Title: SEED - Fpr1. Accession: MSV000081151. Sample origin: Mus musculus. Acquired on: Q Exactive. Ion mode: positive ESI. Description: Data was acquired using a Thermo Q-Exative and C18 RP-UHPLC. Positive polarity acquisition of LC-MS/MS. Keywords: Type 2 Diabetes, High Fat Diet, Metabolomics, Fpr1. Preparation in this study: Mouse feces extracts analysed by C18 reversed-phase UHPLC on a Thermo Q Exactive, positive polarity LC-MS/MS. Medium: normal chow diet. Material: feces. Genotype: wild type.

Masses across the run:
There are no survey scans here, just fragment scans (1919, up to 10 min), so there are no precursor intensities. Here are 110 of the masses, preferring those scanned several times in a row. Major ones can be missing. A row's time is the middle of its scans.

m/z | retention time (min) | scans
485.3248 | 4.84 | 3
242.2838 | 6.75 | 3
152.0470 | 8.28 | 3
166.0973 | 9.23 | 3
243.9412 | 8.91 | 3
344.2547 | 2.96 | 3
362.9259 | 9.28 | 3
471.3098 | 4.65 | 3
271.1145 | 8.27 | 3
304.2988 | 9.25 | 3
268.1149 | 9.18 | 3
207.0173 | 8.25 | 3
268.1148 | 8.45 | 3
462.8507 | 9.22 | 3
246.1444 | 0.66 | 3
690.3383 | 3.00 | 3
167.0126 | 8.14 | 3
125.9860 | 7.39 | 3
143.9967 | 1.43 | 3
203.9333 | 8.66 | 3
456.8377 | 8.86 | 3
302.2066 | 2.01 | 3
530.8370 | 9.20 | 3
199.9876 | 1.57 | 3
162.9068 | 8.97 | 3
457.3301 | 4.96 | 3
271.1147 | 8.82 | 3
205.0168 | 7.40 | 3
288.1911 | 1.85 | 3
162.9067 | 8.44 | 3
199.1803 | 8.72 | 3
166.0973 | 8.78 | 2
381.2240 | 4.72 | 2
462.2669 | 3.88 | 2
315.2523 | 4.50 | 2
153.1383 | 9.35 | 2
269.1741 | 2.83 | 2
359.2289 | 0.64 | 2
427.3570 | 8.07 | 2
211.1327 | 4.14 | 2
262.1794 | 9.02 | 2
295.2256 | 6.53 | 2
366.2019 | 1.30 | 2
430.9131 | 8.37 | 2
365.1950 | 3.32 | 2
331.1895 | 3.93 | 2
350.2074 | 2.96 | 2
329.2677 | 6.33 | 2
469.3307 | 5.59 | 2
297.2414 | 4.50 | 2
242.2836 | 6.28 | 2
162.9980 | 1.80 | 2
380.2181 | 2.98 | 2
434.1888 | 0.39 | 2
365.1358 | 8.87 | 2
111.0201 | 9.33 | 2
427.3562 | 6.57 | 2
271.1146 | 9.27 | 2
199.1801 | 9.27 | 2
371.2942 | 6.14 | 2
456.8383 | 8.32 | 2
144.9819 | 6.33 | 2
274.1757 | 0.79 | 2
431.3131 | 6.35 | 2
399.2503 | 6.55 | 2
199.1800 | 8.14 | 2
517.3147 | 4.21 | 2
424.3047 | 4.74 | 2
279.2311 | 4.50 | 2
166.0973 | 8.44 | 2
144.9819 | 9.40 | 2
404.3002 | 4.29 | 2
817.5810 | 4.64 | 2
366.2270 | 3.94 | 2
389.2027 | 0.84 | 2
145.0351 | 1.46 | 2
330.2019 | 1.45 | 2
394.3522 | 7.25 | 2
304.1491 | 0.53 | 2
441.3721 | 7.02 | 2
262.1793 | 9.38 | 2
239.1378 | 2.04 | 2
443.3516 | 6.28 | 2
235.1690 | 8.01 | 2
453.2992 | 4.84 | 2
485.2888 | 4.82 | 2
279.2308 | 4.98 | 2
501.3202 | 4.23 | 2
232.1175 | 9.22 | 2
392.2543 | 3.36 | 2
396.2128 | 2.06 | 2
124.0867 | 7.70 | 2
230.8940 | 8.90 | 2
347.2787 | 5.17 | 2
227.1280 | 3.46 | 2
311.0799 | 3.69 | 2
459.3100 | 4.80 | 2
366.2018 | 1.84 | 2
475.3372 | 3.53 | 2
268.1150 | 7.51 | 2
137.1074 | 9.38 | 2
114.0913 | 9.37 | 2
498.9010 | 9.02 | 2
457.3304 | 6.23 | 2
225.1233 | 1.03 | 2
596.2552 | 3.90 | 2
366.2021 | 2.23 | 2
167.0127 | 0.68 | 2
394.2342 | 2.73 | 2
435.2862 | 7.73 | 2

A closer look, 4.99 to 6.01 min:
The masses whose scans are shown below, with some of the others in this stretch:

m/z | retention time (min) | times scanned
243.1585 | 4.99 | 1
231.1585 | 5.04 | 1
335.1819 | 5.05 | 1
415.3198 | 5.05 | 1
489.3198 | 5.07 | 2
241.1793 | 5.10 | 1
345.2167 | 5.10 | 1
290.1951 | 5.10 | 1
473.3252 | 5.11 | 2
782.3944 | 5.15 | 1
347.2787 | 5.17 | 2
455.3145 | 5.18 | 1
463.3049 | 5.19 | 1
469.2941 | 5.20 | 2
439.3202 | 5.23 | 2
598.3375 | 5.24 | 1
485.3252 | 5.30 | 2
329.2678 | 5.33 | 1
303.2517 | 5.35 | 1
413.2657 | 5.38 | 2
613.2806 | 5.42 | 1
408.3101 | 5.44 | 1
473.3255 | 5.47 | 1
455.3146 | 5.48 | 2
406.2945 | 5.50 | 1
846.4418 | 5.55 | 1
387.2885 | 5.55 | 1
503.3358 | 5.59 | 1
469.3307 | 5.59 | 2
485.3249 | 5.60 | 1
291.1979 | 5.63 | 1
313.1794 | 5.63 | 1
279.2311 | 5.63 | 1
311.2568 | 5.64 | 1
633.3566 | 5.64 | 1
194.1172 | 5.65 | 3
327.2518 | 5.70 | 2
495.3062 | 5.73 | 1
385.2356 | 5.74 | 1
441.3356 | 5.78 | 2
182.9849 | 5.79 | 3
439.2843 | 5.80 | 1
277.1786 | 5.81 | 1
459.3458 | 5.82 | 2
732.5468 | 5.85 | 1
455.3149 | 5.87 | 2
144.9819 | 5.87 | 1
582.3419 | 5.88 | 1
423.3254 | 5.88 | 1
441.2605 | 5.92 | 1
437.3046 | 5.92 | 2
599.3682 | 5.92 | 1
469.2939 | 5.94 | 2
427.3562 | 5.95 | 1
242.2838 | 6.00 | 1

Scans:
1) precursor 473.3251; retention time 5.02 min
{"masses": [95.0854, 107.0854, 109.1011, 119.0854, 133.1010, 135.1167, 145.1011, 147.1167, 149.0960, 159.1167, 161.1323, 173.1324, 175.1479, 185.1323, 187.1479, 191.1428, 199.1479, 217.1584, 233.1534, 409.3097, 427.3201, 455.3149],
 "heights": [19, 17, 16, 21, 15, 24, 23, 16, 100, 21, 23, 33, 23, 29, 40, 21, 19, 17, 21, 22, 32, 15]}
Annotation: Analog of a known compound (C=C(C)C1CCC2(C(=O)O)CCC3(C)C(CCC4C5(C)CCC(=O)C(C)(C)C5C(O)CC43C)C12); mass difference +1.9793, +O -CH2. Ion C29H45O5+, neutral C29H44O5. The formula is firmer than the structure.
Peaks: 455.3149: C29H43O4+; 409.3097: C28H41O2+; 233.1534: C15H21O2+; 217.1584: C15H21O+; 199.1479: C15H19+; 191.1428: C13H19O+; 187.1479: C14H19+; 185.1323: C14H17+; 175.1479: C13H19+; 173.1324: C13H17+; 161.1323: C12H17+; 159.1167: C12H15+; 149.0960: C10H13O+; 147.1167: C11H15+; 145.1011: C11H13+; 135.1167: C10H15+; 133.1010: C10H13+; 119.0854: C9H11+; 109.1011: C8H13+; 107.0854: C8H11+; 95.0854: C7H11+

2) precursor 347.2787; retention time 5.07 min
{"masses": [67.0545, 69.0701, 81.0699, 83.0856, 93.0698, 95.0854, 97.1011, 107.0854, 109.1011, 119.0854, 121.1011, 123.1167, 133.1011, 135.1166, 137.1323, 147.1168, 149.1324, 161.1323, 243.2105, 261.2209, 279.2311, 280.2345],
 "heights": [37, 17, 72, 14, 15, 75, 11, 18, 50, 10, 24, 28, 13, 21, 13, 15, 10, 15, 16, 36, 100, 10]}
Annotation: Likely formula C19H38O5 ([M+H]+, ion C19H39O5+). Estimated probability 0.99. Likely class: Fatty Acyls.
Possible structures for C19H38O5 [M+H]+ (probability): methyl 9,10,18-trihydroxyoctadecanoate, COC(=O)CCCCCCCC(O)C(O)CCCCCCCCO, p=0.04; 9,18-dihydroxy-10-methoxyoctadecanoic acid, COC(CCCCCCCCO)C(O)CCCCCCCC(=O)O, p=0.04; 10,18-dihydroxy-9-methoxyoctadecanoic acid, COC(CCCCCCCC(=O)O)C(O)CCCCCCCCO, p=0.04; other, p=0.88
Peaks: 279.2311: C18H31O2+; 261.2209: C18H29O+; 243.2105: C18H27+; 161.1323: C12H17+; 149.1324: C11H17+; 147.1168: C11H15+; 137.1323: C10H17+; 135.1166: C10H15+; 133.1011: C10H13+; 123.1167: C9H15+; 121.1011: C9H13+; 119.0854: C9H11+; 109.1011: C8H13+; 107.0854: C8H11+; 97.1011: C7H13+; 95.0854: C7H11+; 93.0698: C7H9+; 83.0856: C6H11+; 81.0699: C6H9+; 69.0701: C5H9+; 67.0545: C5H7+

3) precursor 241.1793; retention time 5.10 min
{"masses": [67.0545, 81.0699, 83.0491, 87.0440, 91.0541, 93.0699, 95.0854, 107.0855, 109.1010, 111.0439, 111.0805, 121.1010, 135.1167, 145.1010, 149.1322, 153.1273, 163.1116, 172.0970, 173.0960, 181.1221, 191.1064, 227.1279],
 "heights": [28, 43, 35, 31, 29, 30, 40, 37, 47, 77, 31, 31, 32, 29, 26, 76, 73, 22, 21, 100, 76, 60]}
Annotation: The ion is C14H25O3+. Estimated probability 0.99.
Peaks: 181.1221: C11H17O2+; 163.1116: C11H15O+; 153.1273: C10H17O+; 149.1322: C11H17+; 145.1010: C11H13+; 135.1167: C10H15+; 121.1010: C9H13+; 111.0805: C7H11O+; 111.0439: C6H7O2+; 109.1010: C8H13+; 107.0855: C8H11+; 95.0854: C7H11+; 93.0699: C7H9+; 91.0541: C7H7+; 87.0440: C4H7O2+; 83.0491: C5H7O+; 81.0699: C6H9+; 67.0545: C5H7+

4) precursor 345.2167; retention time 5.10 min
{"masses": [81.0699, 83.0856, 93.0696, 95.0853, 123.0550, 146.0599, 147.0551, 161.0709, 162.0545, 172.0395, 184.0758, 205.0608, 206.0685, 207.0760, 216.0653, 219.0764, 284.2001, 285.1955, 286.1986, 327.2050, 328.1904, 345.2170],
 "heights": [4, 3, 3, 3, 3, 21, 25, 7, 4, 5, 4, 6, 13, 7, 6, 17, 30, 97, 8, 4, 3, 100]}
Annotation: Likely formula C20H28N2O3 ([M+H]+, ion C20H29N2O3+). Estimated probability 0.85.
Peaks: 345.2170: C20H29N2O3+ (precursor); 327.2050: C20H27N2O2+; 285.1955: C18H25N2O+; 284.2001: C19H26NO+; 219.0764: C11H11N2O3+; 216.0653: C12H10NO3+; 207.0760: C10H11N2O3+; 206.0685: C10H10N2O3+•; 205.0608: C10H9N2O3+; 172.0395: C10H6NO2+; 162.0545: C9H8NO2+; 161.0709: C9H9N2O+; 147.0551: C8H7N2O+; 146.0599: C9H8NO+; 81.0699: C6H9+

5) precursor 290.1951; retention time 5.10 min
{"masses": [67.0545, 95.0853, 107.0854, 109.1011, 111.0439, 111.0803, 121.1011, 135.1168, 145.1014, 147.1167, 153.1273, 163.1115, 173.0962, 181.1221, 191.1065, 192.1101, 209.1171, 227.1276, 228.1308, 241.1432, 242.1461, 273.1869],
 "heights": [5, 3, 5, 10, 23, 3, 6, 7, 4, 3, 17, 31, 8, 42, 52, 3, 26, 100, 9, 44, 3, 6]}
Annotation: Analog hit: 4-Oxododecanedioic acid | O=C(O)CCCCCCCC(=O)CCC(=O)O | [M+NH4]+ | delta +28.0313 | +C2H4. That gives C14H24O5 ([M+NH4]+). The formula is firmer than the structure.
Peaks: 227.1276: C12H19O4+; 209.1171: C12H17O3+; 191.1065: C12H15O2+; 181.1221: C11H17O2+; 173.0962: C12H13O+; 163.1115: C11H15O+; 153.1273: C10H17O+; 147.1167: C11H15+; 145.1014: C11H13+; 135.1168: C10H15+; 121.1011: C9H13+; 111.0803: C7H11O+; 111.0439: C6H7O2+; 109.1011: C8H13+; 107.0854: C8H11+; 95.0853: C7H11+

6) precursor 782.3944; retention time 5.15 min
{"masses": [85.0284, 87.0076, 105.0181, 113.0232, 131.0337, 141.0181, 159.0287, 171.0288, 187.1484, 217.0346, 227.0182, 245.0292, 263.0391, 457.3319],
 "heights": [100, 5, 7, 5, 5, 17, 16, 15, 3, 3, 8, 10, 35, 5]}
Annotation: Likely formula C39H56O15 ([M+NH4]+, ion C39H60NO15+). Estimated probability 0.92.
Peaks: 457.3319: C29H45O4+; 263.0391: C9H11O9+; 245.0292: C9H9O8+; 227.0182: C9H7O7+; 171.0288: C7H7O5+; 159.0287: C6H7O5+; 141.0181: C6H5O4+; 131.0337: C5H7O4+; 113.0232: C5H5O3+; 105.0181: C3H5O4+; 87.0076: C3H3O3+; 85.0284: C4H5O2+

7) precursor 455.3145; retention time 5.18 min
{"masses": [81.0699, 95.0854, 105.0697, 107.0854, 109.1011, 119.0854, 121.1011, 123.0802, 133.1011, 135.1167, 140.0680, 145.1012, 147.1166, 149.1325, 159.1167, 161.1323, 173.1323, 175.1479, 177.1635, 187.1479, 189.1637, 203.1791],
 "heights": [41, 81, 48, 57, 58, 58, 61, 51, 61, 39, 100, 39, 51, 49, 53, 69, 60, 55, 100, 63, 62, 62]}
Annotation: The ion is C29H43O4+. Estimated probability 1.00.
Peaks: 203.1791: C15H23+; 189.1637: C14H21+; 187.1479: C14H19+; 177.1635: C13H21+; 175.1479: C13H19+; 173.1323: C13H17+; 161.1323: C12H17+; 159.1167: C12H15+; 149.1325: C11H17+; 147.1166: C11H15+; 145.1012: C11H13+; 135.1167: C10H15+; 133.1011: C10H13+; 123.0802: C8H11O+; 121.1011: C9H13+; 119.0854: C9H11+; 109.1011: C8H13+; 107.0854: C8H11+; 105.0697: C8H9+; 95.0854: C7H11+; 81.0699: C6H9+

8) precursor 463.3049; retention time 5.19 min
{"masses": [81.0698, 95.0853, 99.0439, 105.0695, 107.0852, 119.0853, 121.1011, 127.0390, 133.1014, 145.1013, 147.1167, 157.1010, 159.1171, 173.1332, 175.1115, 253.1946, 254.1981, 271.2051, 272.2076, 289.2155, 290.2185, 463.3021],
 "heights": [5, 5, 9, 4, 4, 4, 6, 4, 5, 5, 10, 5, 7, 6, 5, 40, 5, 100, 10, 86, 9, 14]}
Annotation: The ion is C27H43O6+. Estimated probability 0.97. Likely class: Steroids and steroid derivatives.
Peaks: 463.3021: C27H43O6+ (precursor); 289.2155: C19H29O2+; 271.2051: C19H27O+; 253.1946: C19H25+; 175.1115: C12H15O+; 173.1332: C13H17+; 159.1171: C12H15+; 157.1010: C12H13+; 147.1167: C11H15+; 145.1013: C11H13+; 133.1014: C10H13+; 127.0390: C6H7O3+; 121.1011: C9H13+; 119.0853: C9H11+; 107.0852: C8H11+; 105.0695: C8H9+; 99.0439: C5H7O2+; 95.0853: C7H11+; 81.0698: C6H9+

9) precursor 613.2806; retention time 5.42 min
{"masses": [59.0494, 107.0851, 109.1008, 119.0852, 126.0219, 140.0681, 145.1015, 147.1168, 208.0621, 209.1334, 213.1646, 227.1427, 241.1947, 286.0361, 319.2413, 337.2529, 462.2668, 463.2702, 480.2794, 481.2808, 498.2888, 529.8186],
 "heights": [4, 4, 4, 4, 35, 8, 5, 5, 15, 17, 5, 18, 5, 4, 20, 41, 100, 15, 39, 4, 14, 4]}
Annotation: [M+NH4]+ of C26H45NO10S2; a weak lead is 3-Sulfocholyltaurine, CC(CCC(=O)NCCS(=O)(=O)O)C1CCC2C3C(O)CC4CC(OS(=O)(=O)O)CCC4(C)C3CC(O)C12C or something close to it. Estimated probability 0.52.
Possible structures for C26H45NO10S2 [M+NH4]+ (probability): 3-Sulfocholyltaurine, CC(CCC(=O)NCCS(=O)(=O)O)C1CCC2C3C(O)CC4CC(OS(=O)(=O)O)CCC4(C)C3CC(O)C12C, p=0.28; CC(CCC(=O)NCCS(=O)(=O)O)C1CCC2C3C(OS(=O)(=O)O)CC4CC(O)CCC4(C)C3CC(O)C12C, p=0.14; CC(CCC(=O)NCCS(=O)(=O)O)C1CCC2C3C(O)CC4CC(O)CCC4(C)C3CC(OS(=O)(=O)O)C12C (in silico), p=0.03; other, p=0.55
Peaks: 498.2888: C23H48NO6S2+; 241.1947: C18H25+; 227.1427: C16H19O+; 213.1646: C16H21+; 209.1334: C16H17+; 208.0621: C13H8N2O+•; 147.1168: C11H15+; 145.1015: C11H13+; 126.0219: C2H8NO3S+

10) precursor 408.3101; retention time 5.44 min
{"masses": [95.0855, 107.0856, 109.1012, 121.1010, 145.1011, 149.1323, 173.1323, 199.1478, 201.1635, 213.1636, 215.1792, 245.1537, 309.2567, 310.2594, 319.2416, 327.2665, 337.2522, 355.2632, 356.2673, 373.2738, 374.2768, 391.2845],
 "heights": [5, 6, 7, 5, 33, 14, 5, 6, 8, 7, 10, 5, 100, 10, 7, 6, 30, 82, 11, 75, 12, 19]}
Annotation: Tentative: 12-Ketolithocholic acid (C24H38O4, [M+NH4]+), C(=O)(O)CCC(C)C1CCC2C3CCC4CC(O)CCC4(C)C3CC(=O)C12C, or a close isomer.
Peaks: 391.2845: C24H39O4+; 373.2738: C24H37O3+; 355.2632: C24H35O2+; 337.2522: C24H33O+; 309.2567: C23H33+; 215.1792: C16H23+; 213.1636: C16H21+; 201.1635: C15H21+; 199.1478: C15H19+; 173.1323: C13H17+; 149.1323: C11H17+; 145.1011: C11H13+; 121.1010: C9H13+; 109.1012: C8H13+; 107.0856: C8H11+; 95.0855: C7H11+

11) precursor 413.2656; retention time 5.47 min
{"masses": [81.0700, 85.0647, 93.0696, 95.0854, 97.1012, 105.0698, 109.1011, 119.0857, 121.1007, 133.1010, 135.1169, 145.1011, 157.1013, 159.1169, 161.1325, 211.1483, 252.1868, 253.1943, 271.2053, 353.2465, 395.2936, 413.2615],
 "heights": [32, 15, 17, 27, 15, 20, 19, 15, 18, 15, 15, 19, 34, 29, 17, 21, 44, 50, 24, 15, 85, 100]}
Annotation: Elutes with scan 10, and the two masses fit one molecule, C24H38O4, as [M+NH4]+ there and [M+Na]+ here. From this scan alone: Losses from the precursor: C2H4O2 to 353.2465. By mass alone: 161.1325 C12H17+, 159.1169 C12H15+, 157.1013 C12H13+, 145.1011 C11H13+, 135.1169 C10H15+, 133.1010 C10H13+, 121.1007 C9H13+, 119.0857 C9H11+, 109.1011 C8H13+, 105.0698 C8H9+, 97.1012 C7H13+, 95.0854 C7H11+, 93.0696 C7H9+, 85.0647 C5H9O+, 81.0700 C6H9+.

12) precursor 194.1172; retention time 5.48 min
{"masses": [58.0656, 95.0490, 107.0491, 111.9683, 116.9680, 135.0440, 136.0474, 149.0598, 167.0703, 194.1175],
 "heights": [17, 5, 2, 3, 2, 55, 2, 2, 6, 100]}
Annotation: Tentatively (4-carboxyphenyl)methyl-trimethylazanium, C[N+](C)(C)Cc1ccc(C(=O)O)cc1 (C11H16NO2, [M]+). Estimated probability 0.57.
Possible structures for C11H16NO2 [M]+ (probability): (4-carboxyphenyl)methyl-trimethylazanium, C[N+](C)(C)Cc1ccc(C(=O)O)cc1, p=0.57; (3-carboxyphenyl)methyl-trimethylazanium, C[N+](C)(C)Cc1cccc(C(=O)O)c1, p=0.06; other, p=0.37
Peaks: 194.1175: C11H16NO2+ (precursor); 149.0598: C9H9O2+; 135.0440: C8H7O2+; 107.0491: C7H7O+; 95.0490: C6H7O+; 58.0656: C3H8N+

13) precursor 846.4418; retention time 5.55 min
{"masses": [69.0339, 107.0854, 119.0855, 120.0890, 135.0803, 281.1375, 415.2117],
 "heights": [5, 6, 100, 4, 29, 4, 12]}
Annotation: By mass alone: 119.0855 C9H11+, 107.0854 C8H11+.

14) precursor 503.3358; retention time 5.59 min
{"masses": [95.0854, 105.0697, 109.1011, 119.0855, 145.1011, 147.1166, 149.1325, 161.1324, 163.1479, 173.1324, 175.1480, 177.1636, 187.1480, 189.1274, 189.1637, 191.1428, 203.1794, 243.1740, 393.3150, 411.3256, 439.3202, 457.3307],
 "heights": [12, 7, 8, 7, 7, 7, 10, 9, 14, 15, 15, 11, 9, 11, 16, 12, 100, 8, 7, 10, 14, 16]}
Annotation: [M+H]+ of C30H46O6; probably Medicagenic acid, CC1(C)CCC2(C(=O)O)CCC3(C)C(=CCC4C5(C)CC(O)C(O)C(C)(C(=O)O)C5CCC43C)C2C1 or a near isomer. Estimated probability 0.84.
Possible structures for C30H46O6 [M+H]+ (probability): Medicagenic acid, CC1(C)CCC2(C(=O)O)CCC3(C)C(=CCC4C5(C)CC(O)C(O)C(C)(C(=O)O)C5CCC43C)C2C1, p=0.48; other, p=0.52
Peaks: 457.3307: C29H45O4+; 439.3202: C29H43O3+; 411.3256: C28H43O2+; 393.3150: C28H41O+; 243.1740: C17H23O+; 203.1794: C15H23+; 191.1428: C13H19O+; 189.1637: C14H21+; 189.1274: C13H17O+; 187.1480: C14H19+; 177.1636: C13H21+; 175.1480: C13H19+; 173.1324: C13H17+; 163.1479: C12H19+; 161.1324: C12H17+; 149.1325: C11H17+; 147.1166: C11H15+; 145.1011: C11H13+; 119.0855: C9H11+; 109.1011: C8H13+; 105.0697: C8H9+; 95.0854: C7H11+

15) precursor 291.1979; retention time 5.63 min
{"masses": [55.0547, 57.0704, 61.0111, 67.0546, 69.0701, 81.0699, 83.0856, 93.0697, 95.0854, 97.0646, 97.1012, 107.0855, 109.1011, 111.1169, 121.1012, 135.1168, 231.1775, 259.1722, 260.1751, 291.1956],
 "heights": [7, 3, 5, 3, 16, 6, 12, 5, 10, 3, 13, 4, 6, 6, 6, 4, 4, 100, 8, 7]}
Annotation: Losses from the precursor: CH4O to 259.1722. By mass alone: 111.1169 C8H15+, 97.1012 C7H13+, 83.0856 C6H11+, 81.0699 C6H9+, 69.0701 C5H9+, 55.0547 C4H7+. Candidate ion formulas, none certain: C15H31O3S+ 0.33.

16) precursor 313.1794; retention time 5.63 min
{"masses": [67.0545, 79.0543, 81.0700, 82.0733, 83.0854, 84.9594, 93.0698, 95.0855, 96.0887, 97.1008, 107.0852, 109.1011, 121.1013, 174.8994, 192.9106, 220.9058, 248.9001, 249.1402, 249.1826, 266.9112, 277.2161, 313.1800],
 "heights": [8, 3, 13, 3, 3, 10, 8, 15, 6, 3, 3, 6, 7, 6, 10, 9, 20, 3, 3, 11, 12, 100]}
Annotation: The ion is C20H25O3+.

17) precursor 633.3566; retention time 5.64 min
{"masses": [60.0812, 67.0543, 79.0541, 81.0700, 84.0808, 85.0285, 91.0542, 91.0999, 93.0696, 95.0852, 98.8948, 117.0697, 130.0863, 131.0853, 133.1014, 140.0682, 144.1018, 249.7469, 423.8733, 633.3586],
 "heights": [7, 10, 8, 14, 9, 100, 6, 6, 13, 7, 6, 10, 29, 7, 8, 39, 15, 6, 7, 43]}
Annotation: By mass alone: 133.1014 C10H13+, 131.0853 C10H11+, 130.0863 C6H12NO2+, 117.0697 C9H9+, 95.0852 C7H11+, 93.0696 C7H9+, 91.0542 C7H7+, 85.0285 C4H5O2+, 84.0808 C5H10N+, 81.0700 C6H9+, 79.0541 C6H7+, 67.0543 C5H7+, 60.0812 C3H10N+. Possible markers: 85.0285 (the acylcarnitine marker).

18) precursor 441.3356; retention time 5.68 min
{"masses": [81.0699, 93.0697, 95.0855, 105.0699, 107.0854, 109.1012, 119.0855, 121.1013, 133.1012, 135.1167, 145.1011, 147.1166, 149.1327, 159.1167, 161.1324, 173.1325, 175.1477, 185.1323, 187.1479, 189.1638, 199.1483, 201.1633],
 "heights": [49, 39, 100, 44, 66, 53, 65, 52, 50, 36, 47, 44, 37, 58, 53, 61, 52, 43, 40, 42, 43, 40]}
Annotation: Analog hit: Asiatic Acid | CC1CCC2(C(=O)O)CCC3(C)C(=CCC4C5(C)CC(O)C(O)C(C)(CO)C5CCC43C)C2C1C | [M+H-H2O]+ | delta -30.0106 | -CH2O. Ion formula C29H45O3+. The scaffold is a hypothesis.
Peaks: 201.1633: C15H21+; 199.1483: C15H19+; 189.1638: C14H21+; 187.1479: C14H19+; 175.1477: C13H19+; 173.1325: C13H17+; 161.1324: C12H17+; 159.1167: C12H15+; 149.1327: C11H17+; 147.1166: C11H15+; 145.1011: C11H13+; 135.1167: C10H15+; 133.1012: C10H13+; 121.1013: C9H13+; 119.0855: C9H11+; 109.1012: C8H13+; 107.0854: C8H11+; 105.0699: C8H9+; 95.0855: C7H11+; 93.0697: C7H9+; 81.0699: C6H9+

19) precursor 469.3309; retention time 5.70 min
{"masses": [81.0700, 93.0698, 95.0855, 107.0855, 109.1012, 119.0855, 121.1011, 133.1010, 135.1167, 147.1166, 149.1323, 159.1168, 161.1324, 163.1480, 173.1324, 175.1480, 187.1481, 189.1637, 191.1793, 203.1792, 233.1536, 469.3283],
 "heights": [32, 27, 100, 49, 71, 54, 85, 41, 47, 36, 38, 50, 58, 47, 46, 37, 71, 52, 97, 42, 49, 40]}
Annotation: The ion is C30H45O4+. Estimated probability 1.00.
Peaks: 469.3283: C30H45O4+ (precursor); 233.1536: C15H21O2+; 203.1792: C15H23+; 191.1793: C14H23+; 189.1637: C14H21+; 187.1481: C14H19+; 175.1480: C13H19+; 173.1324: C13H17+; 163.1480: C12H19+; 161.1324: C12H17+; 159.1168: C12H15+; 149.1323: C11H17+; 147.1166: C11H15+; 135.1167: C10H15+; 133.1010: C10H13+; 121.1011: C9H13+; 119.0855: C9H11+; 109.1012: C8H13+; 107.0855: C8H11+; 95.0855: C7H11+; 93.0698: C7H9+; 81.0700: C6H9+

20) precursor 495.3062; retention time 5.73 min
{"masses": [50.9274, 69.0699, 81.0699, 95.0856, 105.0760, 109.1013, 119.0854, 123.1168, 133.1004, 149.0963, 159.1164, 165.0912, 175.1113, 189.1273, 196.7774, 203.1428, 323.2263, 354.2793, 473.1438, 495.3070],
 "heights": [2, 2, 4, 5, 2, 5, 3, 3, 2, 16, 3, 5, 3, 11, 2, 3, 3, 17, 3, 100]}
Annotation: Likely formula C29H44O5 ([M+Na]+, ion C29H44NaO5+). Another ion of the same compound would help confirm this. Estimated probability 0.74.
Peaks: 495.3070: C29H44NaO5+ (precursor); 203.1428: C14H19O+; 189.1273: C13H17O+; 175.1113: C12H15O+; 165.0912: C10H13O2+; 159.1164: C12H15+; 149.0963: C10H13O+; 133.1004: C10H13+; 123.1168: C9H15+; 119.0854: C9H11+; 109.1013: C8H13+; 95.0856: C7H11+; 81.0699: C6H9+; 69.0699: C5H9+

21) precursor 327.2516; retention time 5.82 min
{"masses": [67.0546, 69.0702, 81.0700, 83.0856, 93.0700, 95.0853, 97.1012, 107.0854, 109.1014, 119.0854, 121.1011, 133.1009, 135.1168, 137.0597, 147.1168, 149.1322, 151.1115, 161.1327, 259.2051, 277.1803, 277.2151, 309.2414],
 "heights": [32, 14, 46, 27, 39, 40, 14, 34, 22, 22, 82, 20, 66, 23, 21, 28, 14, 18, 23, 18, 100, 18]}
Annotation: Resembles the [M+H-H2O]+ spectrum of FA 18:1;O methyl ester (m/z 295.2632); the precursor differs by +O2. Ion formula C19H35O4+. Treat the relationship as a lead only.
Peaks: 277.2151: C18H29O2+; 161.1327: C12H17+; 151.1115: C10H15O+; 149.1322: C11H17+; 147.1168: C11H15+; 137.0597: C8H9O2+; 135.1168: C10H15+; 133.1009: C10H13+; 121.1011: C9H13+; 119.0854: C9H11+; 109.1014: C8H13+; 107.0854: C8H11+; 97.1012: C7H13+; 95.0853: C7H11+; 93.0700: C7H9+; 83.0856: C6H11+; 81.0700: C6H9+; 69.0702: C5H9+; 67.0546: C5H7+

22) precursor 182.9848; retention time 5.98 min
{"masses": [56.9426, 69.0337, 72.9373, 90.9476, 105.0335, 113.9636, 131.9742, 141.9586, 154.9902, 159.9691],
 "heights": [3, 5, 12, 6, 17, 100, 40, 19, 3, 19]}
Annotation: Reads as inorganic or metal-containing ion. Estimated probability 0.80.

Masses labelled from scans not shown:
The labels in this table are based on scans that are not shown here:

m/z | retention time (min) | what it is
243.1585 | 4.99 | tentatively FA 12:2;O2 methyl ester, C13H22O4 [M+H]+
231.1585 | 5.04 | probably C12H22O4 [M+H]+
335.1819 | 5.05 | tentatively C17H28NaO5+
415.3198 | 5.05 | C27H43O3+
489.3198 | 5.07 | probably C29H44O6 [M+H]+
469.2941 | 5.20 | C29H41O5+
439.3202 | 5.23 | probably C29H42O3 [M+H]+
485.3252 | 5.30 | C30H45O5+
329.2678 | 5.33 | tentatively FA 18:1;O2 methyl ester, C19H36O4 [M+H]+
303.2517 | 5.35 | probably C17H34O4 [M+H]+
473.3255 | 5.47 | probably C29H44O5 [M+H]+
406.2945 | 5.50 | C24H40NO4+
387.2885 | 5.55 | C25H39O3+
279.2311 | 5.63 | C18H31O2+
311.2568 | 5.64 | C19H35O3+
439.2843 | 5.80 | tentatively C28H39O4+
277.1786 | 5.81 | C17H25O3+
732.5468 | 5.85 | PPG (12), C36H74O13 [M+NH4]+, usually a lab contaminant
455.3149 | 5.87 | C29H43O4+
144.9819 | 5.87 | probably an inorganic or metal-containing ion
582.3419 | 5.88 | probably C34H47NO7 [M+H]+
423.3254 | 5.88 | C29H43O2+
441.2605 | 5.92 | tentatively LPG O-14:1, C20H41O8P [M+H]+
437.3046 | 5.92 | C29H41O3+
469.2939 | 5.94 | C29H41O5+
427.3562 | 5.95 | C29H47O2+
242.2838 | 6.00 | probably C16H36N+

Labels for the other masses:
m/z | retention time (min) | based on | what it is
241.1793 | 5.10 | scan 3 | C14H25O3+
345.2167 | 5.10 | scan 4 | probably C20H28N2O3 [M+H]+
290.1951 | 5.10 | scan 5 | probably C14H24O5 [M+NH4]+
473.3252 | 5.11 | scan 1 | C29H45O5+
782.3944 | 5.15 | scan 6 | probably C39H56O15 [M+NH4]+
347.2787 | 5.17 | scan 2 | probably C19H38O5 [M+H]+
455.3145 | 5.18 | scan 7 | C29H43O4+
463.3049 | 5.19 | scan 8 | C27H43O6+
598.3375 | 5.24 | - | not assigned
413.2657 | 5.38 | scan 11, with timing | probably [M+Na]+ of the molecule that gives 408.3101 (tentatively 12-Ketolithocholic acid or an isomer)
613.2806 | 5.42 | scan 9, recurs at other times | tentatively 3-Sulfocholyltaurine or an isomer, C26H45NO10S2 [M+NH4]+ (perhaps background, or a peak's tail)
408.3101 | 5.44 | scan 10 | tentatively 12-Ketolithocholic acid or an isomer, C24H38O4 [M+NH4]+
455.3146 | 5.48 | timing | probably [M+H-H2O]+ of the molecule that gives 473.3255 (C29H44O5)
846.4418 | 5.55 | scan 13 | not assigned
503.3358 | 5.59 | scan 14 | likely Medicagenic acid or an isomer, C30H46O6 [M+H]+
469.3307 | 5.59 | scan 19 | C30H45O4+
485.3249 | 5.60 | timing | probably [M+H-H2O]+ of the molecule that gives 503.3358 (likely Medicagenic acid or an isomer)
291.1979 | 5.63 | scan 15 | not assigned
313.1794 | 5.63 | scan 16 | probably C20H25O3+
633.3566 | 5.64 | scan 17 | not assigned
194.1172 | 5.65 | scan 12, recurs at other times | tentatively (4-carboxyphenyl)methyl-trimethylazanium, C11H16NO2 [M]+, usually a lab contaminant (perhaps background, or a peak's tail)
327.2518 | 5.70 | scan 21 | C19H35O4+
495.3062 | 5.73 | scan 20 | probably C29H44O5 [M+Na]+
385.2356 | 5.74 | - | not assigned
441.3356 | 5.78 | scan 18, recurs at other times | C29H45O3+ (perhaps background, or a peak's tail)
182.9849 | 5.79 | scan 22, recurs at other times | probably an inorganic or metal-containing ion (perhaps background, or a peak's tail)
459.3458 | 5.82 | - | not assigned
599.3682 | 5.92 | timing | probably [M+NH4]+ of the molecule that gives 582.3419 (C34H47NO7)

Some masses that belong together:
- At 5.44 min, 2 masses probably come from one molecule, tentatively 12-Ketolithocholic acid or an isomer (C24H38O4): 408.3101 [M+NH4]+ and 413.2657 [M+Na]+.
- At 5.47 min, 2 masses probably come from one molecule, C29H44O5: 473.3255 [M+H]+ and 455.3146 [M+H-H2O]+.
- At 5.59 min, 2 masses probably come from one molecule, likely Medicagenic acid or an isomer (C30H46O6): 503.3358 [M+H]+ and 485.3249 [M+H-H2O]+.
- At 5.88 min, 2 masses probably come from one molecule, C34H47NO7: 582.3419 [M+H]+ and 599.3682 [M+NH4]+.